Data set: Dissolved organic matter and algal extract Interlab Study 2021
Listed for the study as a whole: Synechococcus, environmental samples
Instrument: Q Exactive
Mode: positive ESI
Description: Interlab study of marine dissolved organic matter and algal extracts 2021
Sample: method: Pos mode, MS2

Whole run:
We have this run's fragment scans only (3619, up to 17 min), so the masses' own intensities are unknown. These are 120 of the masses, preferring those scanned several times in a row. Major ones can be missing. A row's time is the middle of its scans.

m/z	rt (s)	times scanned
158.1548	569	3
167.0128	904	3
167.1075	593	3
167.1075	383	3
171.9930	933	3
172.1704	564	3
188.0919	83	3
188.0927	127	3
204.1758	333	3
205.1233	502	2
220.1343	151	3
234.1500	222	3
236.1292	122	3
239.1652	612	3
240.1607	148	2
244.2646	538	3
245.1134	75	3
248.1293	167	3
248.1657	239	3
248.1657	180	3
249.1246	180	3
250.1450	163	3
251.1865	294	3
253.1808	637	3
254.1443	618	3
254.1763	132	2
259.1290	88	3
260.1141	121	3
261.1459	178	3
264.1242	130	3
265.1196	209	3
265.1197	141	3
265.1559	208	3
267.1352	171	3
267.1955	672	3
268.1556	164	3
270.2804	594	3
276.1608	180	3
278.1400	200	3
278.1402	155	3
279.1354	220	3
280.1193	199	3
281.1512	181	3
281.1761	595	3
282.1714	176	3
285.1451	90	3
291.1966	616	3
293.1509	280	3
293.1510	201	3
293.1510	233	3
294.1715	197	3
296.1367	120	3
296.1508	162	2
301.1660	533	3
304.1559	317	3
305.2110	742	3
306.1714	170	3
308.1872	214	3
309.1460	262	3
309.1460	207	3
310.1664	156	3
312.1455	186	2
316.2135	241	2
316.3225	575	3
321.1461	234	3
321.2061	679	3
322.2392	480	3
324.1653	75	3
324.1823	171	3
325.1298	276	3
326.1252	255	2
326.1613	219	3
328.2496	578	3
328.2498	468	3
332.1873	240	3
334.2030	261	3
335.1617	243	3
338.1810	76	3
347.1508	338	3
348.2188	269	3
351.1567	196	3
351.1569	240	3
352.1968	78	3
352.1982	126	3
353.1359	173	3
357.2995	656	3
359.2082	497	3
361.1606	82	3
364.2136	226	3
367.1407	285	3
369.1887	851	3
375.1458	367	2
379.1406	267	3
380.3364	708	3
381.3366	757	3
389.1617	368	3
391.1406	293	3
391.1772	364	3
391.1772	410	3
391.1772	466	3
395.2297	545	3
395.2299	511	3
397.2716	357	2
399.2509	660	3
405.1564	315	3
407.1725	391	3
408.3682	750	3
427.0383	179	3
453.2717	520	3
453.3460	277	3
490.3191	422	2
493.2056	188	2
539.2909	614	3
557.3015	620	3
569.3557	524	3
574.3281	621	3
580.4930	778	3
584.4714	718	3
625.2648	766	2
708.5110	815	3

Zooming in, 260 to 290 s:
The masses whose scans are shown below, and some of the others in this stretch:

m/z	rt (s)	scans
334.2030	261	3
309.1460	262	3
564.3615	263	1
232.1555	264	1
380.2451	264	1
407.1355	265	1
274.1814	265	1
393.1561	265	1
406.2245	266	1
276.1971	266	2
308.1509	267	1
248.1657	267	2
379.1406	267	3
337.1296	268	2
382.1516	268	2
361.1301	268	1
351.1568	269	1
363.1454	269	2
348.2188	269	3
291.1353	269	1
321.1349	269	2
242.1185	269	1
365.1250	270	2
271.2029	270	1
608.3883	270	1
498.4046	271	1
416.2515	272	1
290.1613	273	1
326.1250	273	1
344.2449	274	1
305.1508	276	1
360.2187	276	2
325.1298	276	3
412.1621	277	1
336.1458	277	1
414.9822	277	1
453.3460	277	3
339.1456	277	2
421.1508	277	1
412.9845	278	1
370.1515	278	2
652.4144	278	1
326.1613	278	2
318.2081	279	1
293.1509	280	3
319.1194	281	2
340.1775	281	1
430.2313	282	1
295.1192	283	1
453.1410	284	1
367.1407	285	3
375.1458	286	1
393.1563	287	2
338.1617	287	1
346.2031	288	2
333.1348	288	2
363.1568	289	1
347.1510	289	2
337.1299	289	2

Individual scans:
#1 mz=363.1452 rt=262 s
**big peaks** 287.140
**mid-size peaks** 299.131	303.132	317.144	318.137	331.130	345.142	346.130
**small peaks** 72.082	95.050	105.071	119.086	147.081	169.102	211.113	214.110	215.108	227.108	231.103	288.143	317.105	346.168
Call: Likely formula C19H22O7 ([M+H]+, ion C19H23O7+).

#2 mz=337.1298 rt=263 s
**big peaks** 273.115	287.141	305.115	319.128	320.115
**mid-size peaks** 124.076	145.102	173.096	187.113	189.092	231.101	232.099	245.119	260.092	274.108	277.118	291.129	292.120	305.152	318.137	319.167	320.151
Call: Losses from the precursor: CH2O2 + H2O to 273.115. Fragments with one fitting formula: 145.102 C11H13+.

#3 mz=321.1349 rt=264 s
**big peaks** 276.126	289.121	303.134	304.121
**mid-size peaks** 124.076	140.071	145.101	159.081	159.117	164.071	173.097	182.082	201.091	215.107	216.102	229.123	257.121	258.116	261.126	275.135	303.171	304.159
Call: Likely formula C17H20O6 ([M+H]+, ion C17H21O6+).

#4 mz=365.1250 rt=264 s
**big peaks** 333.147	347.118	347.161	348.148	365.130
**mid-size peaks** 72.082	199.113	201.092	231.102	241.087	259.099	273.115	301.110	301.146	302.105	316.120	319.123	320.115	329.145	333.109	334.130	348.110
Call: Probably not a sample metabolite as such: calcium adduct ion, CaC15H26O6Na+.

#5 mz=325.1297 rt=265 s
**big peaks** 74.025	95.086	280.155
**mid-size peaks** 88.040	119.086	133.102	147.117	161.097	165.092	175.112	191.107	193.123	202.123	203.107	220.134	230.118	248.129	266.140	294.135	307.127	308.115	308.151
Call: The ion is C16H21O7+. A better scan would help confirm this.

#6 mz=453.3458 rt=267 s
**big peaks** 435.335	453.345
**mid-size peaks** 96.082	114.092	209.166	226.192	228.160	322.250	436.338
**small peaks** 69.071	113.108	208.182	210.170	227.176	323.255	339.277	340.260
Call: The ion is C24H45N4O4+. Class: Lactams.
Fragment ions: 453.345: C24H45N4O4+ (precursor) | 435.335: C24H43N4O3+ loss of H2O | 340.260: C18H34N3O3+ loss of C6H11NO | 339.277: C18H35N4O2+ loss of C6H10O2 | 322.250: C18H32N3O2+ loss of C6H13NO2 | 228.160: C12H22NO3+ | 227.176: C12H23N2O2+ | 226.192: C12H24N3O+ | 209.166: C12H21N2O+ | 208.182: C12H22N3+ | 114.092: C6H12NO+ | 113.108: C6H13N2+ | 96.082: C6H10N+ | 69.071: C5H9+

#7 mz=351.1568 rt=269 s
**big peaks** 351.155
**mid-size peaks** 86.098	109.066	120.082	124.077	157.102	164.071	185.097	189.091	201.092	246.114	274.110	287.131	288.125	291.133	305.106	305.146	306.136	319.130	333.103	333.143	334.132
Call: The ion is C17H23N2O6+. A better scan would help confirm this.
Fragment ions: 351.155: C17H23N2O6+ (precursor) | 334.132: C17H20NO6+ loss of NH3 | 319.130: C16H19N2O5+ loss of CH4O | 306.136: C16H20NO5+ loss of CH3NO | 288.125: C16H18NO4+ loss of CH5NO2 | 274.110: C15H16NO4+ loss of C2H7NO2 | 246.114: C14H16NO3+ loss of C3H7NO3 | 201.092: C13H13O2+ loss of C4H10N2O4 | 189.091: C12H13O2+ loss of C5H10N2O4 | 185.097: C13H13O+ loss of C4H10N2O5 | 164.071: C9H10NO2+ loss of C8H13NO4 | 157.102: C12H13+ loss of C5H10N2O6 | 124.077: C7H10NO+ | 120.082: C8H10N+ | 109.066: C7H9O+ | 86.098: C5H12N+

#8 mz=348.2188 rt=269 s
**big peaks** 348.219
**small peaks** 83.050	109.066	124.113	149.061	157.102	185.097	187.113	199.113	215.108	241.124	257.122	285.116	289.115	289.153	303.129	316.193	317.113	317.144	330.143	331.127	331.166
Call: Ion formula probably C20H30NO4+.
Fragment ions: 348.219: C20H30NO4+ (precursor) | 316.193: C19H26NO3+ loss of CH4O | 215.108: C14H15O2+ loss of C6H15NO2 | 199.113: C14H15O+ loss of C6H15NO3 | 187.113: C13H15O+ loss of C7H15NO3 | 185.097: C13H13O+ loss of C7H17NO3 | 157.102: C12H13+ loss of C8H17NO4 | 149.061: C9H9O2+ loss of C11H21NO2 | 124.113: C8H14N+ | 109.066: C7H9O+ | 83.050: C5H7O+

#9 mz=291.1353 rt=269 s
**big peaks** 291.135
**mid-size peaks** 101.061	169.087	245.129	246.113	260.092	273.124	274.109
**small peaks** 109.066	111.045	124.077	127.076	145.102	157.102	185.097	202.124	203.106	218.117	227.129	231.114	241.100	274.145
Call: The ion is C15H19N2O4+.
Fragment ions: 291.135: C15H19N2O4+ (precursor) | 274.109: C15H16NO4+ loss of NH3 | 273.124: C15H17N2O3+ loss of H2O | 246.113: C14H16NO3+ loss of CH3NO | 245.129: C14H17N2O2+ loss of CH2O2 | 241.100: C14H13N2O2+ | 231.114: C13H15N2O2+ loss of C2H4O2 | 202.124: C13H16NO+ loss of C2H3NO3 | 185.097: C13H13O+ loss of C2H6N2O3 | 169.087: C9H13O3+ loss of C6H6N2O | 157.102: C12H13+ loss of C3H6N2O4 | 145.102: C11H13+ loss of C4H6N2O4 | 127.076: C7H11O2+ loss of C8H8N2O2 | 124.077: C7H10NO+ loss of C8H9NO3 | 111.045: C6H7O2+ loss of C9H12N2O2 | 109.066: C7H9O+ loss of C8H10N2O3 | 101.061: C5H9O2+ loss of C10H10N2O2

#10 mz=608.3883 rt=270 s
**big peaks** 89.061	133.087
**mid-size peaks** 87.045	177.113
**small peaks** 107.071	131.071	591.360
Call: Tentative: HO-PEG13-OH (C26H54O14, [M+NH4]+), C(COCCOCCOCCOCCOCCOCCOCCOCCOCCOCCO)OCCOCCO, or a close isomer.
Fragment ions: 177.113: C8H17O4+ | 89.061: C4H9O2+ | 87.045: C4H7O2+

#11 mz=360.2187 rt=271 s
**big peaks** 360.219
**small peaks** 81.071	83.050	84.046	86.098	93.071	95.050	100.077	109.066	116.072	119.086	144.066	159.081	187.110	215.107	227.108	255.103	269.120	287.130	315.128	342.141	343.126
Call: Ion formula probably C21H30NO4+. A better scan would help confirm this.
Fragment ions: 360.219: C21H30NO4+ (precursor) | 287.130: C17H19O4+ loss of C4H11N | 227.108: C15H15O2+ loss of C6H15NO2 | 215.107: C14H15O2+ loss of C7H15NO2 | 159.081: C11H11O+ | 144.066: C6H10NO3+ | 119.086: C9H11+ | 116.072: C5H10NO2+ | 109.066: C7H9O+ | 100.077: C5H10NO+ | 95.050: C6H7O+ | 93.071: C7H9+ | 86.098: C5H12N+ | 84.046: C4H6NO+ | 83.050: C5H7O+ | 81.071: C6H9+

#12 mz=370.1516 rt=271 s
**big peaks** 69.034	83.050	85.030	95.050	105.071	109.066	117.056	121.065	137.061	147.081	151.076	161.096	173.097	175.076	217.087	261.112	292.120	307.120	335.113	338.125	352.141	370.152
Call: The ion is C17H24NO8+.
Fragment ions: 370.152: C17H24NO8+ (precursor) | 352.141: C17H22NO7+ loss of H2O | 338.125: C16H20NO7+ loss of CH4O | 335.113: C17H19O7+ loss of H2O + NH3 | 307.120: C16H19O6+ loss of CH5NO2 | 292.120: C15H18NO5+ loss of C2H6O3 | 217.087: C13H13O3+ loss of C4H11NO5 | 175.076: C11H11O2+ loss of C6H13NO6 | 173.097: C12H13O+ loss of C5H11NO7 | 161.096: C11H13O+ | 151.076: C9H11O2+ | 147.081: C10H11O+ | 137.061: C8H9O2+ | 121.065: C8H9O+ | 117.056: C5H9O3+ | 109.066: C7H9O+ | 105.071: C8H9+ | 95.050: C6H7O+ | 85.030: C4H5O2+ | 83.050: C5H7O+ | 69.034: C4H5O+

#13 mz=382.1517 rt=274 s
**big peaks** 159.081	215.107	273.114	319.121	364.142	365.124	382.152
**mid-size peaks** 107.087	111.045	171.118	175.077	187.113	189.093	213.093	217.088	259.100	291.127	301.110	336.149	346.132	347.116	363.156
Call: The ion is C18H24NO8+.
Fragment ions: 382.152: C18H24NO8+ (precursor) | 365.124: C18H21O8+ loss of NH3 | 364.142: C18H22NO7+ loss of H2O | 347.116: C18H19O7+ loss of H2O + NH3 | 346.132: C18H20NO6+ loss of 2 H2O | 319.121: C17H19O6+ loss of CH5NO2 | 301.110: C17H17O5+ | 273.114: C16H17O4+ loss of C2H7NO4 | 217.088: C13H13O3+ loss of C5H11NO5 | 215.107: C14H15O2+ loss of C4H9NO6 | 213.093: C14H13O2+ loss of C4H11NO6 | 189.093: C12H13O2+ loss of C6H11NO6 | 187.113: C13H15O+ loss of C5H9NO7 | 175.077: C11H11O2+ | 171.118: C13H15+ | 159.081: C11H11O+ | 111.045: C6H7O2+ | 107.087: C8H11+

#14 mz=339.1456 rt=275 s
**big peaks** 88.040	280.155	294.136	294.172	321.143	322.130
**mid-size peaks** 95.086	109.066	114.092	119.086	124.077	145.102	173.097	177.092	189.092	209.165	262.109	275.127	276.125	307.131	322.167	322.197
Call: Likely formula C17H22O7 ([M+H]+, ion C17H23O7+).

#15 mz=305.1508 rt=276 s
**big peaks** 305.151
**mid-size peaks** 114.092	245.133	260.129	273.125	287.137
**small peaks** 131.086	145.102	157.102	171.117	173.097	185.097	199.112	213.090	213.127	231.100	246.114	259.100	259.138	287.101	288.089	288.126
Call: Ion formula probably C16H21N2O4+.
Candidates for C16H20N2O4 [M+H]+, with the chance of each: 13% Tomaymycin, CC=C1CC2C(OC)Nc3cc(O)c(OC)cc3C(=O)N2C1 | 4% CC1CCC2C(OC(=O)C23CCN=N3)C2(C)C(=O)C=CC12O | 83% not listed
Fragment ions: 305.151: C16H21N2O4+ (precursor) | 288.126: C16H18NO4+ loss of NH3 | 273.125: C15H17N2O3+ loss of CH4O | 260.129: C15H18NO3+ loss of CH3NO | 246.114: C14H16NO3+ loss of C2H5NO | 199.112: C14H15O+ loss of C2H6N2O3 | 185.097: C13H13O+ loss of C3H8N2O3 | 173.097: C12H13O+ loss of C4H8N2O3 | 171.117: C13H15+ loss of C3H6N2O4 | 157.102: C12H13+ loss of C4H8N2O4 | 145.102: C11H13+ loss of C5H8N2O4 | 131.086: C10H11+ loss of C6H10N2O4 | 114.092: C6H12NO+ loss of C10H9NO3

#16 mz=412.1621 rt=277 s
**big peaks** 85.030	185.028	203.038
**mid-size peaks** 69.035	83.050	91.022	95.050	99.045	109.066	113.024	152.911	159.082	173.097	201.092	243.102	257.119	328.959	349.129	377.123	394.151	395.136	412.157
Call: The ion is C19H26NO9+.
Fragment ions: 395.136: C19H23O9+ loss of NH3 | 394.151: C19H24NO8+ loss of H2O | 349.129: C18H21O7+ loss of CH5NO2 | 257.119: C16H17O3+ loss of C3H9NO6 | 243.102: C15H15O3+ loss of C4H11NO6 | 201.092: C13H13O2+ | 173.097: C12H13O+ | 159.082: C11H11O+ | 113.024: C5H5O3+ | 109.066: C7H9O+ | 99.045: C5H7O2+ | 95.050: C6H7O+ | 85.030: C4H5O2+ | 83.050: C5H7O+ | 69.035: C4H5O+

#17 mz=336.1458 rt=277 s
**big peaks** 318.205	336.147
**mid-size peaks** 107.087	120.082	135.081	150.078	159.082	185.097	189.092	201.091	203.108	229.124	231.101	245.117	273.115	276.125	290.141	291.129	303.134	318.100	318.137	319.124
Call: The ion is C17H22NO6+. Another ion of the same compound would help confirm this.
Fragment ions: 336.147: C17H22NO6+ (precursor) | 318.137: C17H20NO5+ loss of H2O | 290.141: C16H20NO4+ loss of CH2O2 | 276.125: C15H18NO4+ loss of C2H4O2 | 273.115: C16H17O4+ loss of CH5NO2 | 229.124: C15H17O2+ loss of C2H5NO4 | 203.108: C13H15O2+ loss of C4H7NO4 | 201.091: C13H13O2+ loss of C4H9NO4 | 189.092: C12H13O2+ loss of C5H9NO4 | 185.097: C13H13O+ loss of C4H9NO5 | 159.082: C11H11O+ loss of C6H11NO5 | 120.082: C8H10N+ | 107.087: C8H11+

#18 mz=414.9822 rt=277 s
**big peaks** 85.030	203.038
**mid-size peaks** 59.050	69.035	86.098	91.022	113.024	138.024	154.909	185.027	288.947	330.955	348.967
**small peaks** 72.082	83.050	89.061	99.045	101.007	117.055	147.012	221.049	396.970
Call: Fragments with one fitting formula: 117.055 C5H9O3+, 113.024 C5H5O3+, 99.045 C5H7O2+, 89.061 C4H9O2+, 86.098 C5H12N+, 85.030 C4H5O2+, 83.050 C5H7O+, 72.082 C4H10N+, 69.035 C4H5O+, 59.050 C3H7O+.

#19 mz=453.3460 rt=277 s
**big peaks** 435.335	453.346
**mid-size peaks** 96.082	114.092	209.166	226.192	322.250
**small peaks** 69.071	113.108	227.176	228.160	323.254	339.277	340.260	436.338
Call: The ion is C24H45N4O4+. Class: Lactams.
Fragment ions: 453.346: C24H45N4O4+ (precursor) | 435.335: C24H43N4O3+ loss of H2O | 339.277: C18H35N4O2+ loss of C6H10O2 | 322.250: C18H32N3O2+ loss of C6H13NO2 | 228.160: C12H22NO3+ | 227.176: C12H23N2O2+ | 226.192: C12H24N3O+ | 209.166: C12H21N2O+ | 114.092: C6H12NO+ | 113.108: C6H13N2+ | 96.082: C6H10N+ | 69.071: C5H9+

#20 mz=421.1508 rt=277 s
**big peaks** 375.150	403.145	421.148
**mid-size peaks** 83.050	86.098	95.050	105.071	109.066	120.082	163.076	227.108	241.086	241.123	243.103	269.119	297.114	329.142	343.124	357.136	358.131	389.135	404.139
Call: Losses from the precursor: CH2O2 + H2O to 357.136, C6H12O6 to 241.086. Fragments with one fitting formula: 120.082 C8H10N+, 109.066 C7H9O+, 105.071 C8H9+, 95.050 C6H7O+, 86.098 C5H12N+, 83.050 C5H7O+.

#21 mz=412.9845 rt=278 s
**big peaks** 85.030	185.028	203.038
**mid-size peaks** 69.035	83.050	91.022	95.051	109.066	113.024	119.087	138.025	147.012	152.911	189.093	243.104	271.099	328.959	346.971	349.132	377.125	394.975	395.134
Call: Losses from the precursor: H2O to 394.975. Fragments with one fitting formula: 119.087 C9H11+, 113.024 C5H5O3+, 109.066 C7H9O+, 85.030 C4H5O2+, 83.050 C5H7O+, 69.035 C4H5O+.

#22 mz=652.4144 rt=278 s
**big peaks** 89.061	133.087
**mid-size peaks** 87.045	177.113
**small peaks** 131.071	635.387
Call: Tentative: HO-PEG14-OH (C28H58O15, [M+NH4]+), OCCOCCOCCOCCOCCOCCOCCOCCOCCOCCOCCOCCOCCOCCO, or a close isomer.
Fragment ions: 635.387: C28H59O15+ loss of NH3 | 177.113: C8H17O4+ | 131.071: C6H11O3+ | 89.061: C4H9O2+ | 87.045: C4H7O2+

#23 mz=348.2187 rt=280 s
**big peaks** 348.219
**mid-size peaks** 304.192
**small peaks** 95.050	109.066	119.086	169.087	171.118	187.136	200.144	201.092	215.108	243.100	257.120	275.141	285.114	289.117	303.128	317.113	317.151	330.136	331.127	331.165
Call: The ion is C20H30NO4+.
Fragment ions: 348.219: C20H30NO4+ (precursor) | 304.192: C18H26NO3+ loss of C2H4O | 215.108: C14H15O2+ loss of C6H15NO2 | 201.092: C13H13O2+ loss of C7H17NO2 | 200.144: C14H18N+ loss of C6H12O4 | 187.136: C13H17N+• | 171.118: C13H15+ loss of C7H15NO4 | 169.087: C9H13O3+ loss of C11H17NO | 119.086: C9H11+ | 109.066: C7H9O+ | 95.050: C6H7O+

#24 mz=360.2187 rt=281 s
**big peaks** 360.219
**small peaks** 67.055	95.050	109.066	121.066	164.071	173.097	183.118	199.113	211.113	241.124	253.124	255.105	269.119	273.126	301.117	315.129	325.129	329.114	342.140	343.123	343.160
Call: Ion formula probably C21H30NO4+. A better scan would help confirm this.
Fragment ions: 360.219: C21H30NO4+ (precursor) | 241.124: C16H17O2+ loss of C5H13NO2 | 211.113: C15H15O+ loss of C6H15NO3 | 199.113: C14H15O+ loss of C7H15NO3 | 183.118: C14H15+ loss of C7H15NO4 | 173.097: C12H13O+ loss of C9H17NO3 | 164.071: C9H10NO2+ loss of C12H20O2 | 121.066: C8H9O+ | 109.066: C7H9O+ | 95.050: C6H7O+ | 67.055: C5H7+

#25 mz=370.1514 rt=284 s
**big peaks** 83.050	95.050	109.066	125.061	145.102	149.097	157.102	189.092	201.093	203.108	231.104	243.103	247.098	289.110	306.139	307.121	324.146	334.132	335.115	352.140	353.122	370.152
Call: The ion is C17H24NO8+.
Fragment ions: 370.152: C17H24NO8+ (precursor) | 352.140: C17H22NO7+ loss of H2O | 335.115: C17H19O7+ loss of H2O + NH3 | 334.132: C17H20NO6+ loss of 2 H2O | 324.146: C16H22NO6+ loss of CH2O2 | 307.121: C16H19O6+ loss of CH5NO2 | 289.110: C16H17O5+ | 247.098: C14H15O4+ loss of C3H9NO4 | 243.103: C15H15O3+ | 231.104: C14H15O3+ loss of C3H9NO5 | 203.108: C13H15O2+ loss of C4H9NO6 | 201.093: C13H13O2+ loss of C4H11NO6 | 189.092: C12H13O2+ loss of C5H11NO6 | 157.102: C12H13+ | 149.097: C10H13O+ | 145.102: C11H13+ | 125.061: C7H9O2+ | 109.066: C7H9O+ | 95.050: C6H7O+ | 83.050: C5H7O+

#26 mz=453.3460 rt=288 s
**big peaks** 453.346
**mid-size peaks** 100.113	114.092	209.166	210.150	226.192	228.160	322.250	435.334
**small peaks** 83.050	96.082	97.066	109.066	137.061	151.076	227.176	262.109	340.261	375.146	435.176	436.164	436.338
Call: The ion is C24H45N4O4+. Class: Lactams.
Fragment ions: 453.346: C24H45N4O4+ (precursor) | 435.334: C24H43N4O3+ loss of H2O | 340.261: C18H34N3O3+ loss of C6H11NO | 322.250: C18H32N3O2+ loss of C6H13NO2 | 228.160: C12H22NO3+ | 227.176: C12H23N2O2+ | 226.192: C12H24N3O+ | 210.150: C12H20NO2+ | 209.166: C12H21N2O+ | 151.076: C9H11O2+ | 137.061: C8H9O2+ | 114.092: C6H12NO+ | 109.066: C7H9O+ | 100.113: C6H14N+ | 97.066: C6H9O+ | 96.082: C6H10N+ | 83.050: C5H7O+

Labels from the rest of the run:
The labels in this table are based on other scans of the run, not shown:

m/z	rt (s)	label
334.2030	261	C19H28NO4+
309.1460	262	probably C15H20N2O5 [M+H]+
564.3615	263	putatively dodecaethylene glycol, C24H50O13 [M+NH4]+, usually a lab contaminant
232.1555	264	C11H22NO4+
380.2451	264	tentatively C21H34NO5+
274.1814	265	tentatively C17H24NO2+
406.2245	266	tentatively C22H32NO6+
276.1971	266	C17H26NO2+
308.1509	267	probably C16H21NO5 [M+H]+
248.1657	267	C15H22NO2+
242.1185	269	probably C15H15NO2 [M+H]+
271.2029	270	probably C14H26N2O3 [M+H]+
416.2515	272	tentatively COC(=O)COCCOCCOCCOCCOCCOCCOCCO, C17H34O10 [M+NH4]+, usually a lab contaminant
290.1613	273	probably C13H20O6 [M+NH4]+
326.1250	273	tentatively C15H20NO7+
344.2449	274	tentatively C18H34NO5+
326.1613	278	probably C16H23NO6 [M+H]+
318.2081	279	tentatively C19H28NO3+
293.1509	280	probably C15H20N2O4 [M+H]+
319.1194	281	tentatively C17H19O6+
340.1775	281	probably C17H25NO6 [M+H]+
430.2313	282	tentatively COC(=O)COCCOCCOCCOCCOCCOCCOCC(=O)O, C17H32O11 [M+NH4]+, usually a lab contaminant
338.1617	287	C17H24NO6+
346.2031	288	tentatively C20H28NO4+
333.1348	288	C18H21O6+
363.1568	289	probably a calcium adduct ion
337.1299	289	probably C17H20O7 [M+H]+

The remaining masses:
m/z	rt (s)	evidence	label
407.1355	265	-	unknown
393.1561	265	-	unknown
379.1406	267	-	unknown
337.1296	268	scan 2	unknown
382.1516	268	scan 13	C18H24NO8+
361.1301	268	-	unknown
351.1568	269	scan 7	probably C17H23N2O6+
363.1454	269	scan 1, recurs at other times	probably C19H22O7 [M+H]+ (perhaps background, or a peak's tail)
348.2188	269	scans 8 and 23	tentatively C20H30NO4+
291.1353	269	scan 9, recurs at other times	C15H19N2O4+ (perhaps background, or a peak's tail)
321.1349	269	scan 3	probably C17H20O6 [M+H]+
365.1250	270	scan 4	probably a calcium adduct ion
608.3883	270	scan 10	tentatively HO-PEG13-OH or an isomer, C26H54O14 [M+NH4]+, usually a lab contaminant
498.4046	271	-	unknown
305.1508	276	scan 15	tentatively C16H21N2O4+
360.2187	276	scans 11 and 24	tentatively C21H30NO4+
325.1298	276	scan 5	probably C16H21O7+
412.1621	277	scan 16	C19H26NO9+
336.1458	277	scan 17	probably C17H22NO6+
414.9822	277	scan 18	unknown
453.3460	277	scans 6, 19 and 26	C24H45N4O4+
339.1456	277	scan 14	probably C17H22O7 [M+H]+
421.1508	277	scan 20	unknown
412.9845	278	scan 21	unknown
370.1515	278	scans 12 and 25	C17H24NO8+
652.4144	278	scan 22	tentatively HO-PEG14-OH or an isomer, C28H58O15 [M+NH4]+, usually a lab contaminant
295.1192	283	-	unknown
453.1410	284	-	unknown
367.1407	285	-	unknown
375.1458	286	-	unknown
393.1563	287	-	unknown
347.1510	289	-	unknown